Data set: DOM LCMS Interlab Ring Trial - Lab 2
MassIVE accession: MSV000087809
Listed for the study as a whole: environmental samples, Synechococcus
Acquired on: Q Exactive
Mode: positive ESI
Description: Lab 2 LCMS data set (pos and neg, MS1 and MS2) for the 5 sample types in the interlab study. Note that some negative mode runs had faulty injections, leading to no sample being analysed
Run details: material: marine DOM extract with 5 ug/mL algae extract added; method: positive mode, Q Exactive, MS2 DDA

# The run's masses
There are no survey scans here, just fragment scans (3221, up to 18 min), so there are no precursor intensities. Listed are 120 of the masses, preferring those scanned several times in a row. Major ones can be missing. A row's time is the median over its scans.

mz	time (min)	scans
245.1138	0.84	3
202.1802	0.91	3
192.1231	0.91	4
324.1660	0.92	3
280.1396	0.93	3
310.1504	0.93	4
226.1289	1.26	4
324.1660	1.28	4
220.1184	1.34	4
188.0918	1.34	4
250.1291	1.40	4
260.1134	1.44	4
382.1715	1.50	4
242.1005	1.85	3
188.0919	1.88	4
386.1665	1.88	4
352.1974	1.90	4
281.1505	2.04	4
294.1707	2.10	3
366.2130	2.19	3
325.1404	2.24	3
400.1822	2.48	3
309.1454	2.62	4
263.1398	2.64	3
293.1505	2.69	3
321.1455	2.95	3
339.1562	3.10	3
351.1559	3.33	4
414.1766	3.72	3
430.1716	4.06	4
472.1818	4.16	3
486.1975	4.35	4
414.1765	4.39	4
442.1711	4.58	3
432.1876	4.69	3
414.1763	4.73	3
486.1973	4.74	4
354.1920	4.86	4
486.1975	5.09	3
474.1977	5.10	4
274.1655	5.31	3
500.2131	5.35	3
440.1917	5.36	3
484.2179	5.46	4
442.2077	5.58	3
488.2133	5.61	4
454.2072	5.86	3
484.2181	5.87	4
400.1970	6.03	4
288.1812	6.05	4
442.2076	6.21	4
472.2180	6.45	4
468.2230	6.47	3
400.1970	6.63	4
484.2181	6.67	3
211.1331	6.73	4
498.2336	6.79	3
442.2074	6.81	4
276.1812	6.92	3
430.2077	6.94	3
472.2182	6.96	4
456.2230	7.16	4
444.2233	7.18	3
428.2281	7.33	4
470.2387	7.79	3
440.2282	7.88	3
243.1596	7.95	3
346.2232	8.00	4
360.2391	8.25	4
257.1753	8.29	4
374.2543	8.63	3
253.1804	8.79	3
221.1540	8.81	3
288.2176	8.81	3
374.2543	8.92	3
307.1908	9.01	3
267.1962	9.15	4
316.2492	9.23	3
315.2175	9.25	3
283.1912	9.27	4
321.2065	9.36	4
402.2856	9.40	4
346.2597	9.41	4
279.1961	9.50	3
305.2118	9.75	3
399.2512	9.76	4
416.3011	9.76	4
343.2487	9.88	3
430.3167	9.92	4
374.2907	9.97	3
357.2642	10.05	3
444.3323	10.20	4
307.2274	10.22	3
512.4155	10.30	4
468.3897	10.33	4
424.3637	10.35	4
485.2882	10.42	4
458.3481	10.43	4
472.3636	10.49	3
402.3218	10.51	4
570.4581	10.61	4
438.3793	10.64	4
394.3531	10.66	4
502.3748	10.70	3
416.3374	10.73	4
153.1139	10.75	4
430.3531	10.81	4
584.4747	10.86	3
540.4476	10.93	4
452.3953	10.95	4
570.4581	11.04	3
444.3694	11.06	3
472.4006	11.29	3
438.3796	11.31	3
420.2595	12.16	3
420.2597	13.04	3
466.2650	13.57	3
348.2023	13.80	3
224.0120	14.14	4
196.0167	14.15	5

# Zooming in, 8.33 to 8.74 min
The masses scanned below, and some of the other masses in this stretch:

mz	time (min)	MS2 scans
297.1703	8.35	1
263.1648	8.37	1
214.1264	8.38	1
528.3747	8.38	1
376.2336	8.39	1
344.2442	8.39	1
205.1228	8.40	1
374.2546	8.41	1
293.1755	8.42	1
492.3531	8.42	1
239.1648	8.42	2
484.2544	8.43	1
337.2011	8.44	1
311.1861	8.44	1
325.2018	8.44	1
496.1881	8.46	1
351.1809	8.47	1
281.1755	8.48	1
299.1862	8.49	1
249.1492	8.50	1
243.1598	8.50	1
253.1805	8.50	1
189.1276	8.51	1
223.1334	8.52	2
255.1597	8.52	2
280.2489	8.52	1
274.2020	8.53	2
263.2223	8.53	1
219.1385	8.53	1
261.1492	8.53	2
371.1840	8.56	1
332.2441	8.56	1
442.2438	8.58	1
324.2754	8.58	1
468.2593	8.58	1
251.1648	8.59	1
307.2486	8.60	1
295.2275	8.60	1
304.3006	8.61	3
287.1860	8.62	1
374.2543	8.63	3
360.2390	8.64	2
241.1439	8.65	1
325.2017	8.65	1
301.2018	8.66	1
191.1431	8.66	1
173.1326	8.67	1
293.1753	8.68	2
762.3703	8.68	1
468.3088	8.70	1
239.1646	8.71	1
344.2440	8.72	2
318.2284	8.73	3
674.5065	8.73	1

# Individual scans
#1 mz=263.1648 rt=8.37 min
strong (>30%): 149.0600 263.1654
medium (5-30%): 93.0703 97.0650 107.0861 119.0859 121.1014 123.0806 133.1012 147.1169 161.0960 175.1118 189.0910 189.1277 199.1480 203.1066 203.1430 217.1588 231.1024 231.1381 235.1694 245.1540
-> The ion is C16H23O3+. (p = 1.00).
Peaks:
  93.0703 = C7H9+ (C9H14O3 lost)
  97.0650 = C6H9O+ (C10H14O2 lost)
  107.0861 = C8H11+ (C8H12O3 lost)
  119.0859 = C9H11+ (C7H12O3 lost)
  121.1014 = C9H13+ (C7H10O3 lost)
  133.1012 = C10H13+ (C6H10O3 lost)
  147.1169 = C11H15+ (C5H8O3 lost)
  149.0600 = C9H9O2+ (C7H14O lost)
  161.0960 = C11H13O+ (C5H10O2 lost)
  175.1118 = C12H15O+ (C4H8O2 lost)
  189.0910 = C12H13O2+ (C4H10O lost)
  189.1277 = C13H17O+ (C3H6O2 lost)
  199.1480 = C15H19+ (CH2O2 + H2O lost)
  203.1066 = C13H15O2+ (C3H8O lost)
  203.1430 = C14H19O+ (C2H4O2 lost)
  217.1588 = C15H21O+ (CH2O2 lost)
  231.1381 = C15H19O2+ (CH4O lost)
  235.1694 = C15H23O2+ (CO lost)
  245.1540 = C16H21O2+ (H2O lost)
  263.1654 = C16H23O3+ precursor

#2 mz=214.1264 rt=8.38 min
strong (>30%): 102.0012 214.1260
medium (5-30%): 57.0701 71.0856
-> C11H19NOS, seen as [M+H]+; assigned to Octhilinone, CCCCCCCCn1sccc1=O. (p = 0.97).
Structure candidates for C11H19NOS [M+H]+, most likely first:
  Octhilinone, CCCCCCCCn1sccc1=O (0.97)
  other (0.03)
Peaks:
  57.0701 = C4H9+ (piece *CCCC)
  71.0856 = C5H11+ (piece *CCCCC)
  102.0012 = C3H4NOS+ (C8H16 lost)
  214.1260 = C11H20NOS+ precursor

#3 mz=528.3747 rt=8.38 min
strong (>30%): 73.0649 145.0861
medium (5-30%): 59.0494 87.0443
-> Likely formula C25H50O10 ([M+NH4]+, ion C25H54NO10+). (p = 0.82).
Peaks:
  59.0494 = C3H7O+
  73.0649 = C4H9O+
  87.0443 = C4H7O2+
  145.0861 = C7H13O3+

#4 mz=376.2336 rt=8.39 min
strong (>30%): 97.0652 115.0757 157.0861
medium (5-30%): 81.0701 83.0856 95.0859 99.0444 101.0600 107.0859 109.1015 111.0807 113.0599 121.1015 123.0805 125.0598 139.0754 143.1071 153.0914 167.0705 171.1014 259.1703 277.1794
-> Ion formula probably C18H34NO7+. (p = 0.66).
Structure candidates for C18H30O7 [M+NH4]+, most likely first:
  COC(=O)C=C(C)C(O)C1OCC(CC=CC(C)C(C)O)C(O)C1O (0.13)
  COC(=O)C=C(C)CC1OCC(O)(CC=CC(C)C(C)O)C(O)C1O (0.05)
  CC(=CC(=O)O)C=C(C)CC(C)(O)CCCCC(O)C(CO)C(=O)O (0.05)
  other (0.77)
Peaks:
  81.0701 = C6H9+
  83.0856 = C6H11+
  95.0859 = C7H11+
  97.0652 = C6H9O+
  99.0444 = C5H7O2+
  101.0600 = C5H9O2+
  107.0859 = C8H11+
  109.1015 = C8H13+
  111.0807 = C7H11O+
  113.0599 = C6H9O2+
  115.0757 = C6H11O2+
  121.1015 = C9H13+
  125.0598 = C7H9O2+
  139.0754 = C8H11O2+
  143.1071 = C8H15O2+
  153.0914 = C9H13O2+
  157.0861 = C8H13O3+
  167.0705 = C9H11O3+
  171.1014 = C9H15O3+
  259.1703 = C17H23O2+
  277.1794 = C17H25O3+

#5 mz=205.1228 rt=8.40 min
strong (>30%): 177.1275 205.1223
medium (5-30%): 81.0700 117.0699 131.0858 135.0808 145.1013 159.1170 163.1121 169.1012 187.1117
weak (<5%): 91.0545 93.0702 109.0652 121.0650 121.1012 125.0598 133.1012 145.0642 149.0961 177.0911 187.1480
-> The ion is C13H17O2+. (p = 1.00).
Peaks:
  81.0700 = C6H9+ (C7H8O2 lost)
  91.0545 = C7H7+ (C6H10O2 lost)
  93.0702 = C7H9+ (C6H8O2 lost)
  109.0652 = C7H9O+ (C6H8O lost)
  117.0699 = C9H9+ (C4H8O2 lost)
  121.0650 = C8H9O+ (C5H8O lost)
  121.1012 = C9H13+ (C4H4O2 lost)
  125.0598 = C7H9O2+ (C6H8 lost)
  131.0858 = C10H11+ (C3H6O2 lost)
  133.1012 = C10H13+ (C3H4O2 lost)
  135.0808 = C9H11O+ (C4H6O lost)
  145.0642 = C10H9O+ (C3H8O lost)
  145.1013 = C11H13+ (C2H4O2 lost)
  149.0961 = C10H13O+ (C3H4O lost)
  159.1170 = C12H15+ (CH2O2 lost)
  163.1121 = C11H15O+ (C2H2O lost)
  169.1012 = C13H13+ (2 H2O lost)
  177.0911 = C11H13O2+ (C2H4 lost)
  177.1275 = C12H17O+ (CO lost)
  187.1117 = C13H15O+ (H2O lost)
  205.1223 = C13H17O2+ precursor

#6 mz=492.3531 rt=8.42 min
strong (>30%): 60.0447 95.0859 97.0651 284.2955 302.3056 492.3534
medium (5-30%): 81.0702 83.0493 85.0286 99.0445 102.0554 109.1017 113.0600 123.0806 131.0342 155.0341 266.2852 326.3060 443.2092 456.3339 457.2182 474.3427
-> Likely formula C25H49NO8 ([M+H]+, ion C25H50NO8+). (p = 0.79).
Peaks:
  60.0447 = C2H6NO+
  81.0702 = C6H9+
  83.0493 = C5H7O+
  85.0286 = C4H5O2+
  95.0859 = C7H11+
  97.0651 = C6H9O+
  99.0445 = C5H7O2+
  102.0554 = C4H8NO2+
  109.1017 = C8H13+
  113.0600 = C6H9O2+
  131.0342 = C5H7O4+
  155.0341 = C7H7O4+
  266.2852 = C18H36N+
  284.2955 = C18H38NO+
  302.3056 = C18H40NO2+ (C7H10O6 lost)
  326.3060 = C20H40NO2+ (C5H10O6 lost)
  456.3339 = C25H46NO6+ (2 H2O lost)
  474.3427 = C25H48NO7+ (H2O lost)
  492.3534 = C25H50NO8+ precursor

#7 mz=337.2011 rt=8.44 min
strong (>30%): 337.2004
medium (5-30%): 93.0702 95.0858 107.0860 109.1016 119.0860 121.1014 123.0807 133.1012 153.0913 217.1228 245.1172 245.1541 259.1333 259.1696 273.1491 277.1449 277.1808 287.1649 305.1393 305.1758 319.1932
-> The ion is C19H29O5+. (p = 0.93).
Peaks:
  93.0702 = C7H9+
  95.0858 = C7H11+
  107.0860 = C8H11+
  109.1016 = C8H13+
  119.0860 = C9H11+
  121.1014 = C9H13+
  133.1012 = C10H13+
  153.0913 = C9H13O2+ (C10H16O3 lost)
  217.1228 = C14H17O2+ (C5H12O3 lost)
  245.1541 = C16H21O2+ (C3H8O3 lost)
  259.1333 = C16H19O3+
  259.1696 = C17H23O2+ (C2H6O3 lost)
  273.1491 = C17H21O3+
  277.1449 = C16H21O4+ (C3H8O lost)
  277.1808 = C17H25O3+ (C2H4O2 lost)
  287.1649 = C18H23O3+
  305.1758 = C18H25O4+ (CH4O lost)
  337.2004 = C19H29O5+ precursor

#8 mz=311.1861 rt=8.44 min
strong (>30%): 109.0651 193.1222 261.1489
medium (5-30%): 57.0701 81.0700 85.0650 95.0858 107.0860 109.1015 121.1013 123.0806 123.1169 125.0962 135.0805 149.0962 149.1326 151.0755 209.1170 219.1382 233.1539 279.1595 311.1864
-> The ion is C17H27O5+. (p = 1.00).
Peaks:
  57.0701 = C4H9+
  81.0700 = C6H9+
  85.0650 = C5H9O+
  95.0858 = C7H11+
  107.0860 = C8H11+
  109.0651 = C7H9O+
  109.1015 = C8H13+
  121.1013 = C9H13+ (C8H14O5 lost)
  123.1169 = C9H15+ (C8H12O5 lost)
  125.0962 = C8H13O+ (C9H14O4 lost)
  135.0805 = C9H11O+ (C8H16O4 lost)
  149.0962 = C10H13O+ (C7H14O4 lost)
  149.1326 = C11H17+ (C6H10O5 lost)
  151.0755 = C9H11O2+ (C8H16O3 lost)
  193.1222 = C12H17O2+ (C5H10O3 lost)
  209.1170 = C12H17O3+ (C5H10O2 lost)
  219.1382 = C14H19O2+ (C3H8O3 lost)
  233.1539 = C15H21O2+ (C2H6O3 lost)
  261.1489 = C16H21O3+
  279.1595 = C16H23O4+ (CH4O lost)
  311.1864 = C17H27O5+ precursor

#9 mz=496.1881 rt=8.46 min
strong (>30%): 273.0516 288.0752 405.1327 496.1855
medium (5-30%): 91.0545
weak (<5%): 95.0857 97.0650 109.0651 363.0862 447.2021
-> Candidate ion formulas, none certain: C29H26N3O5+, score 0.23. By mass alone: 91.0545 C7H7+.

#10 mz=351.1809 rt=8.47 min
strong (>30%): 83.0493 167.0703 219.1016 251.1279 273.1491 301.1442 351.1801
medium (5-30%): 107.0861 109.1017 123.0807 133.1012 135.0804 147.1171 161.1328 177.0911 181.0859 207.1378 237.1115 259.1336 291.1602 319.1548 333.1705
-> The ion is C19H27O6+. (p = 0.97).
Peaks:
  83.0493 = C5H7O+
  107.0861 = C8H11+
  109.1017 = C8H13+
  133.1012 = C10H13+
  135.0804 = C9H11O+
  147.1171 = C11H15+
  161.1328 = C12H17+ (C7H10O6 lost)
  167.0703 = C9H11O3+ (C10H16O3 lost)
  177.0911 = C11H13O2+ (C8H14O4 lost)
  181.0859 = C10H13O3+ (C9H14O3 lost)
  207.1378 = C13H19O2+ (C6H8O4 lost)
  219.1016 = C13H15O3+ (C6H12O3 lost)
  237.1115 = C13H17O4+ (C6H10O2 lost)
  251.1279 = C14H19O4+ (C5H8O2 lost)
  259.1336 = C16H19O3+ (C3H8O3 lost)
  273.1491 = C17H21O3+ (C2H6O3 lost)
  291.1602 = C17H23O4+ (C2H4O2 lost)
  301.1442 = C18H21O4+
  319.1548 = C18H23O5+ (CH4O lost)
  333.1705 = C19H25O5+ (H2O lost)
  351.1801 = C19H27O6+ precursor

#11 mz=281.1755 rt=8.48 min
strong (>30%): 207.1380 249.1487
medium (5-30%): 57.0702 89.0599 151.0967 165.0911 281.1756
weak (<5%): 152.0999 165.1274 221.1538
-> The ion is C16H25O4+. (p = 1.00).
Peaks:
  57.0702 = C4H9+
  151.0967 = C6H15O4+ (C10H10 lost)
  165.0911 = C10H13O2+ (C6H12O2 lost)
  165.1274 = C11H17O+ (C5H8O3 lost)
  207.1380 = C13H19O2+ (C3H6O2 lost)
  221.1538 = C14H21O2+ (C2H4O2 lost)
  249.1487 = C15H21O3+ (CH4O lost)
  281.1756 = C16H25O4+ precursor

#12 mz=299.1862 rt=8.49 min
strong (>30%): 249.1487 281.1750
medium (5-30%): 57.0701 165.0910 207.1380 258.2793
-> The ion is C16H27O5+. (p = 1.00).
Peaks:
  57.0701 = C4H9+
  165.0910 = C10H13O2+ (C6H14O3 lost)
  207.1380 = C13H19O2+ (C3H8O3 lost)
  249.1487 = C15H21O3+
  281.1750 = C16H25O4+ (H2O lost)

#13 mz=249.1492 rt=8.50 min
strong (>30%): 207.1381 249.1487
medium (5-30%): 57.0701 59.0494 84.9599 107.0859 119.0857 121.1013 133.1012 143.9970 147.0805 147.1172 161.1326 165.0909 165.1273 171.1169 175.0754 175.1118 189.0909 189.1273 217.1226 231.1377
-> The ion is C15H21O3+. (p = 1.00).
Peaks:
  57.0701 = C4H9+ (C11H12O3 lost)
  59.0494 = C3H7O+ (C12H14O2 lost)
  107.0859 = C8H11+ (C7H10O3 lost)
  119.0857 = C9H11+ (C6H10O3 lost)
  121.1013 = C9H13+ (C6H8O3 lost)
  133.1012 = C10H13+ (C5H8O3 lost)
  147.0805 = C10H11O+ (C5H10O2 lost)
  147.1172 = C11H15+ (C4H6O3 lost)
  161.1326 = C12H17+ (C3H4O3 lost)
  165.0909 = C10H13O2+ (C5H8O lost)
  165.1273 = C11H17O+ (C4H4O2 lost)
  171.1169 = C13H15+ (C2H6O3 lost)
  175.0754 = C11H11O2+ (C4H10O lost)
  175.1118 = C12H15O+ (C3H6O2 lost)
  189.0909 = C12H13O2+ (C3H8O lost)
  189.1273 = C13H17O+ (C2H4O2 lost)
  207.1381 = C13H19O2+ (C2H2O lost)
  217.1226 = C14H17O2+ (CH4O lost)
  231.1377 = C15H19O2+ (H2O lost)
  249.1487 = C15H21O3+ precursor

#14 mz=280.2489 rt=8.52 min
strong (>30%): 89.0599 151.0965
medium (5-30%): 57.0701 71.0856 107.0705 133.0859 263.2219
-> Likely formula C14H30O4 ([M+NH4]+, ion C14H34NO4+). (p = 0.97). Class: Organooxygen compounds.
Structure candidates for C14H30O4 [M+NH4]+, most likely first:
  2-[2-(2-octoxyethoxy)ethoxy]ethanol, CCCCCCCCOCCOCCOCCO (0.43)
  other (0.57)
Peaks:
  57.0701 = C4H9+
  71.0856 = C5H11+
  107.0705 = C4H11O3+ (C10H23NO lost)
  151.0965 = C6H15O4+ (C8H19N lost)
  263.2219 = C14H31O4+ (NH3 lost)

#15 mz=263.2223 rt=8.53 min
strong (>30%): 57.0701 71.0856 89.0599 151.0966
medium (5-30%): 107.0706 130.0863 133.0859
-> Comes out with scan 14, and together they fit one molecule, C14H30O4, as [M+NH4]+ there and [M+H]+ here. Tentatively 2-[2-(2-octoxyethoxy)ethoxy]ethanol, CCCCCCCCOCCOCCOCCO (C14H30O4, [M+H]+). (p = 0.70). Class: Organooxygen compounds.
Structure candidates for C14H30O4 [M+H]+, most likely first:
  2-[2-(2-octoxyethoxy)ethoxy]ethanol, CCCCCCCCOCCOCCOCCO (0.70)
  2-[2-[2-(2-ethylhexoxy)ethoxy]ethoxy]ethanol, CCCCC(CC)COCCOCCOCCO (0.04)
  other (0.26)
Peaks:
  57.0701 = C4H9+
  71.0856 = C5H11+ (C9H20O4 lost)
  107.0706 = C4H11O3+ (C10H20O lost)
  151.0966 = C6H15O4+ (C8H16 lost)

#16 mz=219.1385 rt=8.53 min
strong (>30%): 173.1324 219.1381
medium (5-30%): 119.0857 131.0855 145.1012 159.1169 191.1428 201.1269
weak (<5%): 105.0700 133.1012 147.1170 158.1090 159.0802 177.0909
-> The ion is C14H19O2+. (p = 1.00).
Peaks:
  105.0700 = C8H9+ (C6H10O2 lost)
  119.0857 = C9H11+ (C5H8O2 lost)
  131.0855 = C10H11+ (C4H8O2 lost)
  133.1012 = C10H13+ (C4H6O2 lost)
  145.1012 = C11H13+ (C3H6O2 lost)
  147.1170 = C11H15+ (C3H4O2 lost)
  159.0802 = C11H11O+ (C3H8O lost)
  159.1169 = C12H15+ (C2H4O2 lost)
  173.1324 = C13H17+ (CH2O2 lost)
  177.0909 = C11H13O2+ (C3H6 lost)
  191.1428 = C13H19O+ (CO lost)
  201.1269 = C14H17O+ (H2O lost)
  219.1381 = C14H19O2+ precursor

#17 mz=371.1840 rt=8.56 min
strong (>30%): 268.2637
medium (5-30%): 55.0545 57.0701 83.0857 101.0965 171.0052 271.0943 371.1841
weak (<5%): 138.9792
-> Ion formula probably C15H32O8P+. Some main peaks are unassigned, so the spectrum may be mixed.

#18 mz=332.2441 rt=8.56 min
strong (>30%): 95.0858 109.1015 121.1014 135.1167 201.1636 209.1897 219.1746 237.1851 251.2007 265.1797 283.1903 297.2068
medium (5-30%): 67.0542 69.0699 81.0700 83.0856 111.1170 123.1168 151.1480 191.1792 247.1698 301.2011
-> The ion is C17H34NO5+. (p = 1.00).
Peaks:
  67.0542 = C5H7+
  69.0699 = C5H9+
  81.0700 = C6H9+
  83.0856 = C6H11+
  95.0858 = C7H11+
  109.1015 = C8H13+
  111.1170 = C8H15+
  121.1014 = C9H13+
  123.1168 = C9H15+
  135.1167 = C10H15+
  151.1480 = C11H19+ (C6H15NO5 lost)
  191.1792 = C14H23+
  201.1636 = C15H21+
  209.1897 = C14H25O+ (C3H9NO4 lost)
  219.1746 = C15H23O+
  237.1851 = C15H25O2+
  247.1698 = C16H23O2+
  251.2007 = C16H27O2+
  265.1797 = C16H25O3+
  283.1903 = C16H27O4+
  297.2068 = C17H29O4+ (H2O + NH3 lost)
  301.2011 = C16H29O5+ (CH5N lost)

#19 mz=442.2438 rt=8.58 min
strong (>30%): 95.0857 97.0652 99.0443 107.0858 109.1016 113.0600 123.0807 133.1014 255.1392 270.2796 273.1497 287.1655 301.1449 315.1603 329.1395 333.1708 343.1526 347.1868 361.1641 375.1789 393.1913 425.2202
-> Likely formula C22H32O8 ([M+NH4]+, ion C22H36NO8+). (p = 0.98).
Peaks:
  95.0857 = C7H11+
  97.0652 = C6H9O+
  99.0443 = C5H7O2+
  107.0858 = C8H11+
  109.1016 = C8H13+
  113.0600 = C6H9O2+
  133.1014 = C10H13+
  315.1603 = C19H23O4+
  329.1395 = C19H21O5+
  333.1708 = C19H25O5+
  347.1868 = C20H27O5+
  361.1641 = C20H25O6+
  393.1913 = C21H29O7+

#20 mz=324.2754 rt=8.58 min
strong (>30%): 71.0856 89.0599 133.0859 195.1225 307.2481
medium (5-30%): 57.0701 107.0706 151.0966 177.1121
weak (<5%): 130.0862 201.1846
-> Tentatively CCCCCCCCOCCOCCOCCOCCO (C16H34O5, [M+NH4]+). (p = 0.69). Class: Organooxygen compounds.
Structure candidates for C16H34O5 [M+NH4]+, most likely first:
  CCCCCCCCOCCOCCOCCOCCO (0.69)
  other (0.31)
Peaks:
  57.0701 = C4H9+
  71.0856 = C5H11+
  89.0599 = C4H9O2+
  107.0706 = C4H11O3+
  133.0859 = C6H13O3+
  151.0966 = C6H15O4+ (C10H23NO lost)
  177.1121 = C8H17O4+
  195.1225 = C8H19O5+ (C8H19N lost)
  307.2481 = C16H35O5+ (NH3 lost)

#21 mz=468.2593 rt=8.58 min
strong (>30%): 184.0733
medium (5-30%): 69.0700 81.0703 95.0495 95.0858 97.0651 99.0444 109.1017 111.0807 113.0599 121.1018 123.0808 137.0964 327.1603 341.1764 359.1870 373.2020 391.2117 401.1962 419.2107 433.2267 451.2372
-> Candidate ion formulas, none certain: C24H38NO8+, score 0.53. Assuming C24H38NO8+: assigned product ions: 401.1962 C23H29O6+, 391.2117 C22H31O6+, 373.2020 C22H29O5+, 359.1870 C21H27O5+, 341.1764 C21H25O4+, 137.0964 C9H13O+, 121.1018 C9H13+, 113.0599 C6H9O2+, 111.0807 C7H11O+, 109.1017 C8H13+, 99.0444 C5H7O2+, 97.0651 C6H9O+, 95.0858 C7H11+, 95.0495 C6H7O+, 81.0703 C6H9+, 69.0700 C5H9+.

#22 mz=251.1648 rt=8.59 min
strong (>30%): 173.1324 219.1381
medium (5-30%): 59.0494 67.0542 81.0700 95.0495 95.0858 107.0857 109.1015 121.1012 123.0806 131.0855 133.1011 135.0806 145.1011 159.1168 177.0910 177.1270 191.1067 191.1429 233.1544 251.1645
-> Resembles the [M+H]+ spectrum of Methyl jasmonate (CCC=CCC1C(=O)CCC1CC(=O)OC, m/z 225.1485); the precursor differs by +C2H2. Likely C15H22O3, observed as [M+H]+. Likely change: C2H2 more (two carbons and a double bond). The scaffold is a hypothesis.
Peaks:
  67.0542 = C5H7+ (C10H16O3 lost)
  81.0700 = C6H9+ (C9H14O3 lost)
  95.0495 = C6H7O+ (C9H16O2 lost)
  95.0858 = C7H11+ (C8H12O3 lost)
  107.0857 = C8H11+ (C7H12O3 lost)
  109.1015 = C8H13+ (C7H10O3 lost)
  121.1012 = C9H13+ (C6H10O3 lost)
  131.0855 = C10H11+ (C5H12O3 lost)
  133.1011 = C10H13+ (C5H10O3 lost)
  135.0806 = C9H11O+ (C6H12O2 lost)
  145.1011 = C11H13+ (C4H10O3 lost)
  159.1168 = C12H15+ (C3H8O3 lost)
  173.1324 = C13H17+ (C2H6O3 lost)
  177.0910 = C11H13O2+ (C4H10O lost)
  177.1270 = C12H17O+ (C3H6O2 lost)
  191.1067 = C12H15O2+ (C3H8O lost)
  191.1429 = C13H19O+ (C2H4O2 lost)
  219.1381 = C14H19O2+ (CH4O lost)
  233.1544 = C15H21O2+ (H2O lost)
  251.1645 = C15H23O3+ precursor

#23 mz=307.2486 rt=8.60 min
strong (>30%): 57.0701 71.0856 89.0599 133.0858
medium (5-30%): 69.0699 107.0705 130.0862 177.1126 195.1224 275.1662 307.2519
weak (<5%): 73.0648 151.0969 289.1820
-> Comes out with scan 20, and together they fit one molecule, C16H34O5, as [M+NH4]+ there and [M+H]+ here. The ion is then C16H35O5+.
Peaks:
  57.0701 = C4H9+
  69.0699 = C5H9+
  71.0856 = C5H11+
  73.0648 = C4H9O+
  89.0599 = C4H9O2+
  107.0705 = C4H11O3+
  133.0858 = C6H13O3+ (C10H22O2 lost)
  151.0969 = C6H15O4+ (C10H20O lost)
  177.1126 = C8H17O4+ (C8H18O lost)
  195.1224 = C8H19O5+ (C8H16 lost)
  307.2519 = C16H35O5+ precursor

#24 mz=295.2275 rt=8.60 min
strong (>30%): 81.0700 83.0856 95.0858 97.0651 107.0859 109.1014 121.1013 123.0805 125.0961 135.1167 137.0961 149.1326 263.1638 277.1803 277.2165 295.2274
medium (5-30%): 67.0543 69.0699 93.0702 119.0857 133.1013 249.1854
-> Likely formula C18H30O3 ([M+H]+, ion C18H31O3+). (p = 0.71).
Peaks:
  67.0543 = C5H7+
  69.0699 = C5H9+
  81.0700 = C6H9+
  83.0856 = C6H11+
  93.0702 = C7H9+
  95.0858 = C7H11+
  97.0651 = C6H9O+ (C12H22O2 lost)
  107.0859 = C8H11+ (C10H20O3 lost)
  109.1014 = C8H13+ (C10H18O3 lost)
  119.0857 = C9H11+ (C9H20O3 lost)
  121.1013 = C9H13+ (C9H18O3 lost)
  125.0961 = C8H13O+ (C10H18O2 lost)
  133.1013 = C10H13+ (C8H18O3 lost)
  135.1167 = C10H15+ (C8H16O3 lost)
  137.0961 = C9H13O+ (C9H18O2 lost)
  149.1326 = C11H17+ (C7H14O3 lost)
  249.1854 = C16H25O2+ (C2H6O lost)
  277.2165 = C18H29O2+ (H2O lost)
  295.2274 = C18H31O3+ precursor

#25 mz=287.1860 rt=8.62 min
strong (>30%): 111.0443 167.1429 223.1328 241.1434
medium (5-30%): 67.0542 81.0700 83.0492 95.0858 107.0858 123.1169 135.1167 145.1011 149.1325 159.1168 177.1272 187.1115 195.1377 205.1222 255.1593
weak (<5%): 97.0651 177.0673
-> Likely formula C15H26O5 ([M+H]+, ion C15H27O5+). (p = 0.99).
Peaks:
  67.0542 = C5H7+
  81.0700 = C6H9+
  83.0492 = C5H7O+
  95.0858 = C7H11+ (C8H16O5 lost)
  97.0651 = C6H9O+ (C9H18O4 lost)
  107.0858 = C8H11+ (C7H16O5 lost)
  111.0443 = C6H7O2+ (C9H20O3 lost)
  123.1169 = C9H15+ (C6H12O5 lost)
  135.1167 = C10H15+ (C5H12O5 lost)
  145.1011 = C11H13+
  149.1325 = C11H17+ (C4H10O5 lost)
  159.1168 = C12H15+
  167.1429 = C11H19O+ (C4H8O4 lost)
  177.1272 = C12H17O+
  187.1115 = C13H15O+
  195.1377 = C12H19O2+ (C3H8O3 lost)
  205.1222 = C13H17O2+
  223.1328 = C13H19O3+
  241.1434 = C13H21O4+ (C2H6O lost)
  255.1593 = C14H23O4+ (CH4O lost)

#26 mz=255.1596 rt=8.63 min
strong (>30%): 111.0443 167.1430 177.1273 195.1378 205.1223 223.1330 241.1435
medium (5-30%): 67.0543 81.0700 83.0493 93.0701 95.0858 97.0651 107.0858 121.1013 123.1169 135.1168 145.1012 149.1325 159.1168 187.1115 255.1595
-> The ion is C14H23O4+. (p = 1.00).
Peaks:
  67.0543 = C5H7+ (C9H16O4 lost)
  81.0700 = C6H9+ (C8H14O4 lost)
  83.0493 = C5H7O+ (C9H16O3 lost)
  93.0701 = C7H9+ (C7H14O4 lost)
  95.0858 = C7H11+ (C7H12O4 lost)
  97.0651 = C6H9O+ (C8H14O3 lost)
  107.0858 = C8H11+ (C6H12O4 lost)
  111.0443 = C6H7O2+ (C8H16O2 lost)
  121.1013 = C9H13+ (C5H10O4 lost)
  123.1169 = C9H15+ (C5H8O4 lost)
  135.1168 = C10H15+ (C4H8O4 lost)
  145.1012 = C11H13+
  149.1325 = C11H17+ (C3H6O4 lost)
  159.1168 = C12H15+
  167.1430 = C11H19O+ (C3H4O3 lost)
  177.1273 = C12H17O+ (C2H6O3 lost)
  187.1115 = C13H15O+
  195.1378 = C12H19O2+ (C2H4O2 lost)
  205.1223 = C13H17O2+
  223.1330 = C13H19O3+ (CH4O lost)
  241.1435 = C13H21O4+ (CH2 lost)
  255.1595 = C14H23O4+ precursor

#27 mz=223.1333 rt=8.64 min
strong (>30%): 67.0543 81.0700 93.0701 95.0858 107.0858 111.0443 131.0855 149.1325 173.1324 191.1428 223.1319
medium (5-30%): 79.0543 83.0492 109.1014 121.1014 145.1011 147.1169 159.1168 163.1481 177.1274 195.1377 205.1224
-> The ion is C13H19O3+. (p = 1.00).
Peaks:
  67.0543 = C5H7+ (C8H12O3 lost)
  79.0543 = C6H7+ (C7H12O3 lost)
  81.0700 = C6H9+ (C7H10O3 lost)
  83.0492 = C5H7O+ (C8H12O2 lost)
  93.0701 = C7H9+ (C6H10O3 lost)
  95.0858 = C7H11+ (C6H8O3 lost)
  107.0858 = C8H11+ (C5H8O3 lost)
  109.1014 = C8H13+ (C5H6O3 lost)
  111.0443 = C6H7O2+ (C7H12O lost)
  121.1014 = C9H13+ (C4H6O3 lost)
  131.0855 = C10H11+ (C3H8O3 lost)
  145.1011 = C11H13+ (C2H6O3 lost)
  147.1169 = C11H15+ (C2H4O3 lost)
  149.1325 = C11H17+ (C2H2O3 lost)
  159.1168 = C12H15+ (CH2O2 + H2O lost)
  177.1274 = C12H17O+ (CH2O2 lost)
  195.1377 = C12H19O2+ (CO lost)
  205.1224 = C13H17O2+ (H2O lost)
  223.1319 = C13H19O3+ precursor

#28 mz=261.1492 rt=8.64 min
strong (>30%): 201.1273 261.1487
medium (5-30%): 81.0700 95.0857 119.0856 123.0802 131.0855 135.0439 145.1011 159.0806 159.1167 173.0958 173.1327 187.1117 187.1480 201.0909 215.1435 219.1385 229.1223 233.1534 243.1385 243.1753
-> The ion is C16H21O3+. (p = 1.00).
Peaks:
  81.0700 = C6H9+ (C10H12O3 lost)
  95.0857 = C7H11+ (C9H10O3 lost)
  119.0856 = C9H11+ (C7H10O3 lost)
  131.0855 = C10H11+ (C6H10O3 lost)
  135.0439 = C8H7O2+ (C8H14O lost)
  145.1011 = C11H13+ (C5H8O3 lost)
  159.0806 = C11H11O+ (C5H10O2 lost)
  159.1167 = C12H15+ (C4H6O3 lost)
  173.0958 = C12H13O+ (C4H8O2 lost)
  173.1327 = C13H17+ (C3H4O3 lost)
  187.1117 = C13H15O+ (C3H6O2 lost)
  187.1480 = C14H19+ (C2H2O3 lost)
  201.0909 = C13H13O2+ (C3H8O lost)
  201.1273 = C14H17O+ (C2H4O2 lost)
  215.1435 = C15H19O+ (CH2O2 lost)
  219.1385 = C14H19O2+ (C2H2O lost)
  229.1223 = C15H17O2+ (CH4O lost)
  233.1534 = C15H21O2+ (CO lost)
  243.1385 = C16H19O2+ (H2O lost)
  261.1487 = C16H21O3+ precursor

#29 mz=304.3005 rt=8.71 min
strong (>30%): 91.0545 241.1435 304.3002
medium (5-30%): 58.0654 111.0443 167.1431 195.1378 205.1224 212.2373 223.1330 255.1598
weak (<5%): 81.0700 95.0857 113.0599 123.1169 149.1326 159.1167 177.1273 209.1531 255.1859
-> Benzododecinium, CCCCCCCCCCCC[N+](C)(C)Cc1ccccc1 or a close isomer (C21H38N, [M]+).

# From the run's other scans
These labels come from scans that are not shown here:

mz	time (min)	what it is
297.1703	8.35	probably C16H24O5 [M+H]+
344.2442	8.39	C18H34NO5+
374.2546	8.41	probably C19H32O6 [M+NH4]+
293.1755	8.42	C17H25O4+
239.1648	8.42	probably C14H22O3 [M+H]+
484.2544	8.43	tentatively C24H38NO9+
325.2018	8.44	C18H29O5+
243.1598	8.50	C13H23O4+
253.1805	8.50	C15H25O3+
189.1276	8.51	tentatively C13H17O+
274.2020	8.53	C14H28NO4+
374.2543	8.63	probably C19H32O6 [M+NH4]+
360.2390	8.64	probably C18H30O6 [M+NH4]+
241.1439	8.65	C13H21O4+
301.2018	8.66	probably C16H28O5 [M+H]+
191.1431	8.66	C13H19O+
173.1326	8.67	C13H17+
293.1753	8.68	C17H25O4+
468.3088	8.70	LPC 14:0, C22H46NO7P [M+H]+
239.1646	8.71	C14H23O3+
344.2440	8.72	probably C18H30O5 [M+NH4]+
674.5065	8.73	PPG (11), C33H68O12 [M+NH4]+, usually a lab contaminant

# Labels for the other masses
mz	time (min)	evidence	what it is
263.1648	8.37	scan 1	C16H23O3+
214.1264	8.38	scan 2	Octhilinone, C11H19NOS [M+H]+, usually a lab contaminant
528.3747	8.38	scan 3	probably C25H50O10 [M+NH4]+
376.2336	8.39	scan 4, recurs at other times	tentatively C18H34NO7+ (perhaps background, or a peak's tail)
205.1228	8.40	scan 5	C13H17O2+
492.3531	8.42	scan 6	probably C25H49NO8 [M+H]+
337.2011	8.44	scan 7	C19H29O5+
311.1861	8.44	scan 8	C17H27O5+
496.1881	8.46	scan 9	not assigned
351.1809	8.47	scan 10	C19H27O6+
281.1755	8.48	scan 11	C16H25O4+
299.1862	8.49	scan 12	C16H27O5+
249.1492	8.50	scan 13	C15H21O3+
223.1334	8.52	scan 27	C13H19O3+
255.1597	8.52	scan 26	C14H23O4+
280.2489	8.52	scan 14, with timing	probably [M+NH4]+ of the molecule that gives 263.2223 (tentatively 2-[2-(2-octoxyethoxy)ethoxy]ethanol), usually a lab contaminant
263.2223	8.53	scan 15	tentatively 2-[2-(2-octoxyethoxy)ethoxy]ethanol, C14H30O4 [M+H]+, usually a lab contaminant
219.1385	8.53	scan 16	C14H19O2+
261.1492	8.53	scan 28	C16H21O3+
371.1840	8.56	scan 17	tentatively C15H32O8P+ (the spectrum may be mixed)
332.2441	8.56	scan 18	C17H34NO5+
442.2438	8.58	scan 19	probably C22H32O8 [M+NH4]+
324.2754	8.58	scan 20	tentatively CCCCCCCCOCCOCCOCCOCCO, C16H34O5 [M+NH4]+, usually a lab contaminant
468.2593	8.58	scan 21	not assigned
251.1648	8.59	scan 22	probably C15H22O3 [M+H]+
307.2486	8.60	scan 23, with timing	probably [M+H]+ of the molecule that gives 324.2754 (tentatively CCCCCCCCOCCOCCOCCOCCO), usually a lab contaminant
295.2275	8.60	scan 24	probably C18H30O3 [M+H]+
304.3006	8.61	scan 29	likely Benzododecinium or an isomer, C21H38N [M]+, usually a lab contaminant
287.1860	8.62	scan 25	probably C15H26O5 [M+H]+
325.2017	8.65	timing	probably [M+H-H2O]+ of the molecule that gives 360.2390 (C18H30O6)
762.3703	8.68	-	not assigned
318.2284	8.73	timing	probably [M+NH4]+ of the molecule that gives 301.2018 (C16H28O5)

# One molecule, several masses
- At 8.53 min, 2 masses probably come from one molecule, tentatively 2-[2-(2-octoxyethoxy)ethoxy]ethanol (C14H30O4), usually a lab contaminant: 263.2223 [M+H]+ and 280.2489 [M+NH4]+.
- At 8.58 min, 2 masses probably come from one molecule, tentatively CCCCCCCCOCCOCCOCCOCCO (C16H34O5), usually a lab contaminant: 324.2754 [M+NH4]+ and 307.2486 [M+H]+.
- At 8.64 min, 2 masses probably come from one molecule, C18H30O6: 360.2390 [M+NH4]+ and 325.2017 [M+H-H2O]+.
- At 8.66 min, 2 masses probably come from one molecule, C16H28O5: 301.2018 [M+H]+ and 318.2284 [M+NH4]+.